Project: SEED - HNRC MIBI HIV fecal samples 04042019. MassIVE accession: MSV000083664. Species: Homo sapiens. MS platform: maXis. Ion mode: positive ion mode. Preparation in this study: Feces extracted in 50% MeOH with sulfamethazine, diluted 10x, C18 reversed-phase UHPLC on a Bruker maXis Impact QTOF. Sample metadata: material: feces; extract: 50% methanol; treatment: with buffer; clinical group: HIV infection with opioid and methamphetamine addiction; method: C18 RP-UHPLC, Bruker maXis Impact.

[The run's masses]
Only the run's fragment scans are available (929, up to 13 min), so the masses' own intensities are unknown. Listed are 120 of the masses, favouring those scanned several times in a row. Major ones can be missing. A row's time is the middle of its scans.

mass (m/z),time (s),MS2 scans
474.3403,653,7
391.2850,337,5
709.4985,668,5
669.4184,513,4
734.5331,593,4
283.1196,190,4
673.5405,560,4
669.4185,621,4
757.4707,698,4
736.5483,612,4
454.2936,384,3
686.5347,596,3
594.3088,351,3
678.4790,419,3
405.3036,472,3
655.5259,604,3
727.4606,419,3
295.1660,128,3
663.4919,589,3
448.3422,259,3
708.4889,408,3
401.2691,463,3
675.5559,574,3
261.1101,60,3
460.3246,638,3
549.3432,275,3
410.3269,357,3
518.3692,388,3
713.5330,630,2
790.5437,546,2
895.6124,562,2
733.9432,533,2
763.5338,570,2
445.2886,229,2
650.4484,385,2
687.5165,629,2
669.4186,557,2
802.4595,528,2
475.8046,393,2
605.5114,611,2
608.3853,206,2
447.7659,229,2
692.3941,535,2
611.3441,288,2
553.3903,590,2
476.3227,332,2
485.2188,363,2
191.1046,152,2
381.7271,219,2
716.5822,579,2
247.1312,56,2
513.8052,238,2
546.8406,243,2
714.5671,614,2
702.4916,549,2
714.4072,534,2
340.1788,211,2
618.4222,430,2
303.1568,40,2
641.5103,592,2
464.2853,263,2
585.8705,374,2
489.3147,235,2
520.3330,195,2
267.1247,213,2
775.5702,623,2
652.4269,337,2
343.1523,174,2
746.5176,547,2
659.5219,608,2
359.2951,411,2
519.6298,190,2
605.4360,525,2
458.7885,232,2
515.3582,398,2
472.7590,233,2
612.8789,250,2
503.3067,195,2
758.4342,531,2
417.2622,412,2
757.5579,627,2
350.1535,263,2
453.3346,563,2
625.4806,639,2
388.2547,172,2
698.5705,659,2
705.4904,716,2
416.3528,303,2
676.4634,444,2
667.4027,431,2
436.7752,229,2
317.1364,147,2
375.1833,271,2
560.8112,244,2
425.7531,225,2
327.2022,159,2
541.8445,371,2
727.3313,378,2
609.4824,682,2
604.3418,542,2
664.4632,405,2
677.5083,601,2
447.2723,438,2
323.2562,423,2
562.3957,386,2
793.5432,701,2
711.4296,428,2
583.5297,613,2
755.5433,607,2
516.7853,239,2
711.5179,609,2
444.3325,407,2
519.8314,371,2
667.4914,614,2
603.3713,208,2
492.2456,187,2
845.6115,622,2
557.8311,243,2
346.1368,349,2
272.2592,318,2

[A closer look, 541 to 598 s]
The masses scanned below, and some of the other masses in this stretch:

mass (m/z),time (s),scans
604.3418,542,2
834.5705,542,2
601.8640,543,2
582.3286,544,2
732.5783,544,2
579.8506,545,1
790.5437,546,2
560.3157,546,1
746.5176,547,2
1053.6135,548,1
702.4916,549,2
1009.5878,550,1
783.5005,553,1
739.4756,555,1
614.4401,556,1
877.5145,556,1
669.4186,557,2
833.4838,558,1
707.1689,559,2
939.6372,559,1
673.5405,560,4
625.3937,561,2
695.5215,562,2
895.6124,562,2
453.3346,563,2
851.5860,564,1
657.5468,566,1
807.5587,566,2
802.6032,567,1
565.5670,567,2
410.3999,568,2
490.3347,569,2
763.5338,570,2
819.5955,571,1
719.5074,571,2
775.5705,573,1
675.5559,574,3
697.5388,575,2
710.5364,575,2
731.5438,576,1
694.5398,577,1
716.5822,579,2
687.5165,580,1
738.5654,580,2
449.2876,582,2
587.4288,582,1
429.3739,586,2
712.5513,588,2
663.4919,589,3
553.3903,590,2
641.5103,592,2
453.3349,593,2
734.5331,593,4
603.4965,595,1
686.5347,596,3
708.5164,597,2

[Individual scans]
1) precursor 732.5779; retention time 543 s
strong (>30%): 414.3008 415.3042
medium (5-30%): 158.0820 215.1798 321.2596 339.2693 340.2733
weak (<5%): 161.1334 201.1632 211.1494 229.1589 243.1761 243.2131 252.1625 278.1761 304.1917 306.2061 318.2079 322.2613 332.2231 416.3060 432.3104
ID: Ion C44H78NO7+, likely [M+H]+ of C44H77NO7; structure open.
Peak assignments:
  m/z 414.3008 C26H40NO3+
  m/z 339.2693 C24H35O+
  m/z 321.2596 C24H33+
  m/z 215.1798 C16H23+
  m/z 158.0820 C7H12NO3+
Candidates for C44H77NO7 [M+H]+, with the chance of each:
  0.16 CCCCCCC(O)CCCCCCCCCCC(=O)OC1CCC2(C)C(CCC3C2CC(O)C2(C)C(C(C)CCC(=O)NCC(=O)O)CCC32)C1 (in silico)
  0.84 none of these

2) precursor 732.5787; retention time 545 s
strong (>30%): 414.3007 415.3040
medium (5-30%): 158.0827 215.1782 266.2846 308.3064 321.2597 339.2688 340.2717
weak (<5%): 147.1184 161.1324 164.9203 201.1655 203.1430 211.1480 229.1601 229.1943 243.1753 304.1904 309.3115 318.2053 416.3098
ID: Ion C44H78NO7+, likely [M+H]+ of C44H77NO7; structure open. This scan alone may not settle the call.
Peak assignments:
  m/z 414.3007 C26H40NO3+
  m/z 339.2688 C24H35O+
  m/z 321.2597 C24H33+
  m/z 266.2846 C18H36N+
  m/z 229.1601 C16H21O+
  m/z 201.1655 C15H21+
  m/z 158.0827 C7H12NO3+
Candidates for C44H77NO7 [M+H]+, with the chance of each:
  0.13 CCCCCCC(O)CCCCCCCCCCC(=O)OC1CCC2(C)C(CCC3C2CC(O)C2(C)C(C(C)CCC(=O)NCC(=O)O)CCC32)C1 (in silico)
  0.87 none of these

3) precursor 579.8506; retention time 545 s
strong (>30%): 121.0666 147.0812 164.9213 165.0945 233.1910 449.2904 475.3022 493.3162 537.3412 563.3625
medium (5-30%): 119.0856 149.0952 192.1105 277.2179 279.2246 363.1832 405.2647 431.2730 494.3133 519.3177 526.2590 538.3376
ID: Fragments with one fitting formula: 119.0856 C9H11+. No formula scored well. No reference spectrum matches.

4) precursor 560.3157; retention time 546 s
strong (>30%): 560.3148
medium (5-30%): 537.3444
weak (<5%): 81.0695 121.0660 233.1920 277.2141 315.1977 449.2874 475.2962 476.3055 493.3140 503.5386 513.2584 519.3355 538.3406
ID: Fragments with one fitting formula: 121.0660 C8H9O+, 81.0695 C6H9+. No formula scored well. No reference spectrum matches.

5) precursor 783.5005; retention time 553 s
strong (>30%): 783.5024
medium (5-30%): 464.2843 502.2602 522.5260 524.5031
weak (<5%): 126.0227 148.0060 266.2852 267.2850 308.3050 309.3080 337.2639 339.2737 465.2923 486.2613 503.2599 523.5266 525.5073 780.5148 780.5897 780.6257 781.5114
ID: Best ion formula, uncertain: C44H72NaO10+. This scan alone may not settle the call.

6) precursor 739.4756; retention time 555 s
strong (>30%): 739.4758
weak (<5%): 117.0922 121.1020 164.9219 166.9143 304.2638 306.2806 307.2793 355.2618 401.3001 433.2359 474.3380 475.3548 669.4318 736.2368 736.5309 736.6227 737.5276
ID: Fragments with one fitting formula: 121.1020 C9H13+, 117.0922 C6H13O2+. No formula scored well. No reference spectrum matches.

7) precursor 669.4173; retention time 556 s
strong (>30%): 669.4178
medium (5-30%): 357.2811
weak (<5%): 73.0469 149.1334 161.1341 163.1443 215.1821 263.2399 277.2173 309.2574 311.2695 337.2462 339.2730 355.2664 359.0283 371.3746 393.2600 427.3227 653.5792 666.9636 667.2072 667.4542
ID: Likely siloxane background ion. This scan alone may not settle the call.

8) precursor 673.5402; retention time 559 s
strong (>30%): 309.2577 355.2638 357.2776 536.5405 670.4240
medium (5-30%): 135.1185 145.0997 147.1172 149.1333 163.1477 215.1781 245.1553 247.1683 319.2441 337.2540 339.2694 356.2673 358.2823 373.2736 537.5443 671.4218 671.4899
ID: Best ion formula, uncertain: C42H73O6+.

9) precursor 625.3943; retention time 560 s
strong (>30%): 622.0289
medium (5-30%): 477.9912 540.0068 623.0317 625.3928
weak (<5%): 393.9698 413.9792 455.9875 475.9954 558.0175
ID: Composition C32H58NaO10+; not identified further. This ion alone may not settle the call. Some main peaks are unassigned, so the spectrum may be mixed.

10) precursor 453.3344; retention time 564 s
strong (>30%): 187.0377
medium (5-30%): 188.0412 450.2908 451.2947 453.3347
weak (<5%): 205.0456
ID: Best ion formula, uncertain: C28H46NaO3+.
Peak assignments:
  m/z 453.3347 C28H46NaO3+ (precursor)
  m/z 187.0377 C9H8NaO3+
Candidates for C28H46O3 [M+Na]+, with the chance of each:
  0.11 Cc1c(O)cc2c(c1C=O)OC(C)(CCCC(C)CCCC(C)CCCC(C)C)CC2
  0.10 Cc1cc(O)c(C=O)c2c1OC(C)(CCCC(C)CCCC(C)CCCC(C)C)CC2
  0.06 CC(=O)c1c(O)ccc2c1OC(C)(CCCC(C)CCCC(C)CCCC(C)C)CC2
  0.04 CC(=O)c1cc2c(cc1O)OC(C)(CCCC(C)CCCC(C)CCCC(C)C)CC2
  0.69 none of these

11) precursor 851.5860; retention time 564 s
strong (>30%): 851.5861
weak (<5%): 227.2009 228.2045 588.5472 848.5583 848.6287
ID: Composition C46H84NaO12+; not identified further. This ion alone may not settle the call.

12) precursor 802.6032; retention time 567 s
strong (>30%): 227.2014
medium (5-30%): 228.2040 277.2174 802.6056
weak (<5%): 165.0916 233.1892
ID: [M+NH4]+ of C44H80O11; probably CCCCCCCCCCCC(=O)OCCOCCOCCOCCOCCOCCOCCOCCOCCOc1ccc(CCCCCCCC)cc1 or a near isomer. Likely class: Benzene and substituted derivatives.
Peak assignments:
  m/z 802.6056 C44H84NO11+ (precursor)
  m/z 277.2174 C18H29O2+
  m/z 227.2014 C14H27O2+

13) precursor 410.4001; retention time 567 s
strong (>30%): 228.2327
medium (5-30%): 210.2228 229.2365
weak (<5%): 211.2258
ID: Composition C26H52NO2+; not identified further. Likely class: Fatty Acyls.
Peak assignments:
  m/z 228.2327 C14H30NO+
  m/z 210.2228 C14H28N+

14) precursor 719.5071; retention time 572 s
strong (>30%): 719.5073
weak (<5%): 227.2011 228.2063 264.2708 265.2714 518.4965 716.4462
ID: Composition C40H72NaO9+; not identified further. This ion alone may not settle the call.

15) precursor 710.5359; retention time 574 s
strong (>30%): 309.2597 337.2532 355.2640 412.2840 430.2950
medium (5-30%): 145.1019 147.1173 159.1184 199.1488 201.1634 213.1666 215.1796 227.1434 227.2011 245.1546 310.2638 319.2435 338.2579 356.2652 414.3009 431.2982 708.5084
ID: Ion C44H72NO6+, likely [M+H]+ of C44H71NO6; structure open. Likely class: Steroids and steroid derivatives.
Peak assignments:
  m/z 430.2950 C26H40NO4+
  m/z 414.3009 C26H40NO3+
  m/z 412.2840 C23H40O6+•
  m/z 355.2640 C24H35O2+
  m/z 337.2532 C24H33O+
  m/z 319.2435 C24H31+
  m/z 309.2597 C23H33+
  m/z 245.1546 C16H21O2+
  m/z 227.2011 C14H27O2+
  m/z 227.1434 C16H19O+
  m/z 215.1796 C16H23+
  m/z 199.1488 C15H19+
  m/z 159.1184 C12H15+
  m/z 147.1173 C11H15+
  m/z 145.1019 C11H13+
Candidates for C44H71NO6 [M+H]+, with the chance of each:
  0.21 CCCCCC=CCC=CCCCCCCCC(=O)OC1CCC2(C)C(CCC3C2CC(=O)C2(C)C(C(C)CCC(=O)NCC(=O)O)CCC32)C1 (in silico)
  0.79 none of these

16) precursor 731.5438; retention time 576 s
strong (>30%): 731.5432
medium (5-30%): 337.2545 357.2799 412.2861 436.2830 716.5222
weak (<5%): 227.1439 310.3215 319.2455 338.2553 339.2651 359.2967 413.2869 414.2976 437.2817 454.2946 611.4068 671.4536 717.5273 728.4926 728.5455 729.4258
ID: No formula scored well. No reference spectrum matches.

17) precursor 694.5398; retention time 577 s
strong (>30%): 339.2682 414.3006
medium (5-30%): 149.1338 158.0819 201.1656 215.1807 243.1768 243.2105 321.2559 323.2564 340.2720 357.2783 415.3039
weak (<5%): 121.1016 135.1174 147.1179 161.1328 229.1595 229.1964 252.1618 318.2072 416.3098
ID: [M+H-H2O]+ of C44H73NO6; a weak lead is CCCCCC=CCC=CCCCCCCCC(=O)OC1CCC2(C)C(CCC3C2CC(O)C2(C)C(C(C)CCC(=O)NCC(=O)O)CCC32)C1 or something close to it.
Peak assignments:
  m/z 414.3006 C26H40NO3+
  m/z 339.2682 C24H35O+
  m/z 243.1768 C17H23O+
  m/z 229.1595 C16H21O+
  m/z 215.1807 C16H23+
  m/z 201.1656 C15H21+
  m/z 161.1328 C12H17+
  m/z 158.0819 C7H12NO3+
  m/z 149.1338 C11H17+
  m/z 147.1179 C11H15+
  m/z 135.1174 C10H15+

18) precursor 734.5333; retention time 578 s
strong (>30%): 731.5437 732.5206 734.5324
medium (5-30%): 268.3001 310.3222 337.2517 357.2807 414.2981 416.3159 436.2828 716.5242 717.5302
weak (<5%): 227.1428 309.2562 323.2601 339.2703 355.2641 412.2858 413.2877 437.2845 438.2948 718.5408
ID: Best ion formula, uncertain: C44H73NNaO6+. This scan alone may not settle the call.

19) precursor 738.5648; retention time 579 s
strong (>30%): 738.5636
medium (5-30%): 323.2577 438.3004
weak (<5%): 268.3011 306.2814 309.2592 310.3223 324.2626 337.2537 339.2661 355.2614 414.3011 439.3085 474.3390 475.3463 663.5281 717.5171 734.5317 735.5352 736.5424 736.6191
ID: Ion C44H77NNaO6+, likely [M+Na]+ of C44H77NO6; structure open. This ion alone may not settle the call.
Peak assignments:
  m/z 738.5636 C44H77NNaO6+ (precursor)
  m/z 475.3463 C29H47O5+
  m/z 474.3390 C29H46O5+•
  m/z 439.3085 C25H43O6+
  m/z 438.3004 C26H41NNaO3+
  m/z 355.2614 C22H36NaO2+
  m/z 339.2661 C22H36NaO+
  m/z 323.2577 C18H36NaO3+
  m/z 309.2592 C23H33+
  m/z 306.2814 C20H36NO+
  m/z 268.3011 C18H38N+

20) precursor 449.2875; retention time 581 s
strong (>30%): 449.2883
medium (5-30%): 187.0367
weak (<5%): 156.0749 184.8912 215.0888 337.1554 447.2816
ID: [M+Na]+ of C24H42O6; best candidate, uncertain: CC(C)(C)CC(C)(C)c1ccc(OCCOCCOCCOCCOCCO)cc1. This ion alone may not settle the call.

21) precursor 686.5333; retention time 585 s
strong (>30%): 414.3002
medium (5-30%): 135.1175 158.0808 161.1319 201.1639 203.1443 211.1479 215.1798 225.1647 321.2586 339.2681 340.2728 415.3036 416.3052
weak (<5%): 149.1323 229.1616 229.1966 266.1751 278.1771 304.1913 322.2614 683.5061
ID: Composition C42H72NO6+; not identified further. Likely class: Steroids and steroid derivatives.
Peak assignments:
  m/z 339.2681 C24H35O+
  m/z 321.2586 C24H33+
  m/z 266.1751 C15H24NO3+
  m/z 229.1966 C17H25+
  m/z 225.1647 C17H21+
  m/z 215.1798 C16H23+
  m/z 203.1443 C14H19O+
  m/z 201.1639 C15H21+
  m/z 135.1175 C10H15+

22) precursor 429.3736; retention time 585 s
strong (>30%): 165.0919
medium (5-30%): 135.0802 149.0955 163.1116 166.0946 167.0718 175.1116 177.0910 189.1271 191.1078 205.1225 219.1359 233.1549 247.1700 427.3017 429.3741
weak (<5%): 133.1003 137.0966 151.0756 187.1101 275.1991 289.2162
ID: Composition C29H49O2+; not identified further. Likely class: Prenol lipids. This scan alone may not settle the call.
Peak assignments:
  m/z 429.3741 C29H49O2+ (precursor)
  m/z 289.2162 C19H29O2+
  m/z 247.1700 C16H23O2+
  m/z 233.1549 C15H21O2+
  m/z 205.1225 C13H17O2+
  m/z 191.1078 C12H15O2+
  m/z 177.0910 C11H13O2+
  m/z 165.0919 C10H13O2+
  m/z 151.0756 C9H11O2+

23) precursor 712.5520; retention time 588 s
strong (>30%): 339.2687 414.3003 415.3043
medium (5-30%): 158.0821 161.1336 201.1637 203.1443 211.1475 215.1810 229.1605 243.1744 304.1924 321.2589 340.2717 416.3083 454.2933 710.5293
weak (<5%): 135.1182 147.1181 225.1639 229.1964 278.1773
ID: [M+H]+ of C44H73NO6; a weak lead is CCCCCC=CCC=CCCCCCCCC(=O)OC1CCC2(C)C(CCC3C2CC(O)C2(C)C(C(C)CCC(=O)NCC(=O)O)CCC32)C1 or something close to it. Likely class: Steroids and steroid derivatives.
Peak assignments:
  m/z 339.2687 C24H35O+
  m/z 321.2589 C24H33+
  m/z 304.1924 C18H26NO3+
  m/z 278.1773 C16H24NO3+
  m/z 243.1744 C17H23O+
  m/z 229.1964 C17H25+
  m/z 229.1605 C16H21O+
  m/z 225.1639 C17H21+
  m/z 215.1810 C16H23+
  m/z 203.1443 C14H19O+
  m/z 201.1637 C15H21+
  m/z 161.1336 C12H17+
  m/z 158.0821 C7H12NO3+
  m/z 147.1181 C11H15+
  m/z 135.1182 C10H15+

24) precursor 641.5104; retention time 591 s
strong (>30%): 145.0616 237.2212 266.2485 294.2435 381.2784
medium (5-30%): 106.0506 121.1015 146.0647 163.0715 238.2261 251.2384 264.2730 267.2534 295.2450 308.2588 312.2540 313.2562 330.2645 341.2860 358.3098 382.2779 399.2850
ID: Ion C36H69N2O7+, likely [M+H]+ of C36H68N2O7; structure open. Likely class: Carboxylic acids and derivatives.
Peak assignments:
  m/z 381.2784 C21H37N2O4+
  m/z 341.2860 C24H37O+
  m/z 330.2645 C18H36NO4+
  m/z 312.2540 C18H34NO3+
  m/z 308.2588 C19H34NO2+
  m/z 294.2435 C18H32NO2+
  m/z 266.2485 C17H32NO+
  m/z 251.2384 C17H31O+
  m/z 237.2212 C16H29O+
  m/z 163.0715 C5H11N2O4+
  m/z 145.0616 C5H9N2O3+
  m/z 121.1015 C9H13+
  m/z 106.0506 C3H8NO3+
Candidates for C36H68N2O7 [M+H]+, with the chance of each:
  0.09 CC(C)CCCCCCCCCCCC(=O)OC(CCCCCCCCCCC(C)C)CC(=O)NCC(=O)NC(CO)C(=O)O
  0.09 Topostin D (D640), CCCCCCCCCCCCCC(CC(=O)NCC(=O)NC(CO)C(=O)O)OC(=O)CCCCCCCCCCCC(C)C
  0.05 NAGlySer 15:0/16:0, CCCCCCCCCCCCCCC(=O)OC(CCCCCCCC)CCCCCCC(=O)NCC(=O)NC(CO)C(=O)O
  0.77 none of these

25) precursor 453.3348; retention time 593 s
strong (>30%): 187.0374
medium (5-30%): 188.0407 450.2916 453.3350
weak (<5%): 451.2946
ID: Best ion formula, uncertain: C28H46NaO3+.
Peak assignments:
  m/z 453.3350 C28H46NaO3+ (precursor)
  m/z 187.0374 C9H8NaO3+
Candidates for C28H46O3 [M+Na]+, with the chance of each:
  0.11 Cc1c(O)cc2c(c1C=O)OC(C)(CCCC(C)CCCC(C)CCCC(C)C)CC2
  0.10 Cc1cc(O)c(C=O)c2c1OC(C)(CCCC(C)CCCC(C)CCCC(C)C)CC2
  0.06 CC(=O)c1c(O)ccc2c1OC(C)(CCCC(C)CCCC(C)CCCC(C)C)CC2
  0.04 CC(=O)c1cc2c(cc1O)OC(C)(CCCC(C)CCCC(C)CCCC(C)C)CC2
  0.69 none of these

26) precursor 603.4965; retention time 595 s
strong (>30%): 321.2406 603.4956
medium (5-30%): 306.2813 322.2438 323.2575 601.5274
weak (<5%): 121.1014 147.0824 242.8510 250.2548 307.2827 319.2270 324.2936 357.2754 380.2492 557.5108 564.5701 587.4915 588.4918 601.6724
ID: Best ion formula, uncertain: C36H68NaO5+. This scan alone may not settle the call.

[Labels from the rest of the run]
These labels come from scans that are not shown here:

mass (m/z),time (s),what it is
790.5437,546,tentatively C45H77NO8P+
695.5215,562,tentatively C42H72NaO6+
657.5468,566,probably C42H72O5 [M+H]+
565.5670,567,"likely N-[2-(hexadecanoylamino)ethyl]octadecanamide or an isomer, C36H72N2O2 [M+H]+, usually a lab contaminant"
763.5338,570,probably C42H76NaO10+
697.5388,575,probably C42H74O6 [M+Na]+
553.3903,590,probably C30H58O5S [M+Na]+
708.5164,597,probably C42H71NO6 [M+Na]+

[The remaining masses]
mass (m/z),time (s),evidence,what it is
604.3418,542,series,"likely a PEG-type polymer or detergent, in a series with steps of C2H4O"
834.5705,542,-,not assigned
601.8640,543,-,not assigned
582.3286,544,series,"likely a PEG-type polymer or detergent, in a series with steps of C2H4O"
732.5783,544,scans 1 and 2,probably C44H77NO7 [M+H]+
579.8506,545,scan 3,not assigned
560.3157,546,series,"likely a PEG-type polymer or detergent, in a series with steps of C2H4O"
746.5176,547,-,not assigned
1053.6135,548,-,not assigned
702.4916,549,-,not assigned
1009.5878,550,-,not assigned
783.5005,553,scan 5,tentatively C44H72NaO10+
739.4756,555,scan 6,not assigned
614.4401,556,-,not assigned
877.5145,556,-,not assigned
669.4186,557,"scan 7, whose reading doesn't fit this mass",not assigned
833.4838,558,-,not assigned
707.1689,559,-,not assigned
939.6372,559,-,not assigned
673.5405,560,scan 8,tentatively C42H73O6+
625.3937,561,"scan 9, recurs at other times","probably C32H58NaO10+ (the spectrum may be mixed) (perhaps background, or a peak's tail)"
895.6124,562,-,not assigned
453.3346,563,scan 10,tentatively C28H46NaO3+
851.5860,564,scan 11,probably C46H84NaO12+
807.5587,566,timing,"probably [M+Na]+ of the molecule that gives 802.6032 (C44H80O11), usually a lab contaminant"
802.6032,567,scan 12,"likely CCCCCCCCCCCC(=O)OCCOCCOCCOCCOCCOCCOCCOCCOCCOc1ccc(CCCCCCCC)cc1 or an isomer, C44H80O11 [M+NH4]+, usually a lab contaminant"
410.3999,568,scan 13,C26H52NO2+
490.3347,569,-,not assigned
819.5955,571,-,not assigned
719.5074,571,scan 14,probably C40H72NaO9+
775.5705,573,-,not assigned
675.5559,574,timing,probably [M+H]+ of the molecule that gives 697.5388 (C42H74O6)
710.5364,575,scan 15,probably C44H71NO6 [M+H]+
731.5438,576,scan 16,not assigned
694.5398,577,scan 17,"tentatively CCCCCC=CCC=CCCCCCCCC(=O)OC1CCC2(C)C(CCC3C2CC(O)C2(C)C(C(C)CCC(=O)NCC(=O)O)CCC32)C1 or an isomer, C44H73NO6 [M+H-H2O]+"
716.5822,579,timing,probably [M+H]+ of the molecule that gives 738.5654 (C44H77NO6)
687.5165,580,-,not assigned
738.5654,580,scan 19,probably C44H77NO6 [M+Na]+
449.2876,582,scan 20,"tentatively CC(C)(C)CC(C)(C)c1ccc(OCCOCCOCCOCCOCCO)cc1, C24H42O6 [M+Na]+, usually a lab contaminant"
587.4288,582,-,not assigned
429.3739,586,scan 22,probably C29H49O2+
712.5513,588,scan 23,"tentatively CCCCCC=CCC=CCCCCCCCC(=O)OC1CCC2(C)C(CCC3C2CC(O)C2(C)C(C(C)CCC(=O)NCC(=O)O)CCC32)C1 or an isomer, C44H73NO6 [M+H]+"
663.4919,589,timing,probably [M+Na]+ of the molecule that gives 641.5103 (C36H68N2O7)
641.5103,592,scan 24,probably C36H68N2O7 [M+H]+
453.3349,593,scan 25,tentatively C28H46NaO3+
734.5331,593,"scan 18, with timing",probably [M+Na]+ of the molecule that gives 712.5513 (C44H73NO6)
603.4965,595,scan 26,tentatively C36H68NaO5+
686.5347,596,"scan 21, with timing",probably [M+H]+ of the molecule that gives 708.5164 (C42H71NO6)

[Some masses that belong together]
- At 567 s, 2 masses probably come from one molecule, likely CCCCCCCCCCCC(=O)OCCOCCOCCOCCOCCOCCOCCOCCOCCOc1ccc(CCCCCCCC)cc1 or an isomer (C44H80O11), usually a lab contaminant: 802.6032 [M+NH4]+ and 807.5587 [M+Na]+.
- At 575 s, 2 masses probably come from one molecule, C42H74O6: 697.5388 [M+Na]+ and 675.5559 [M+H]+.
- At 580 s, 2 masses probably come from one molecule, C44H77NO6: 738.5654 [M+Na]+ and 716.5822 [M+H]+.
- At 588 s, 2 masses probably come from one molecule, tentatively CCCCCC=CCC=CCCCCCCCC(=O)OC1CCC2(C)C(CCC3C2CC(O)C2(C)C(C(C)CCC(=O)NCC(=O)O)CCC32)C1 or an isomer (C44H73NO6): 712.5513 [M+H]+ and 734.5331 [M+Na]+.
- At 592 s, 2 masses probably come from one molecule, C36H68N2O7: 641.5103 [M+H]+ and 663.4919 [M+Na]+.
- At 597 s, 2 masses probably come from one molecule, C42H71NO6: 708.5164 [M+Na]+ and 686.5347 [M+H]+.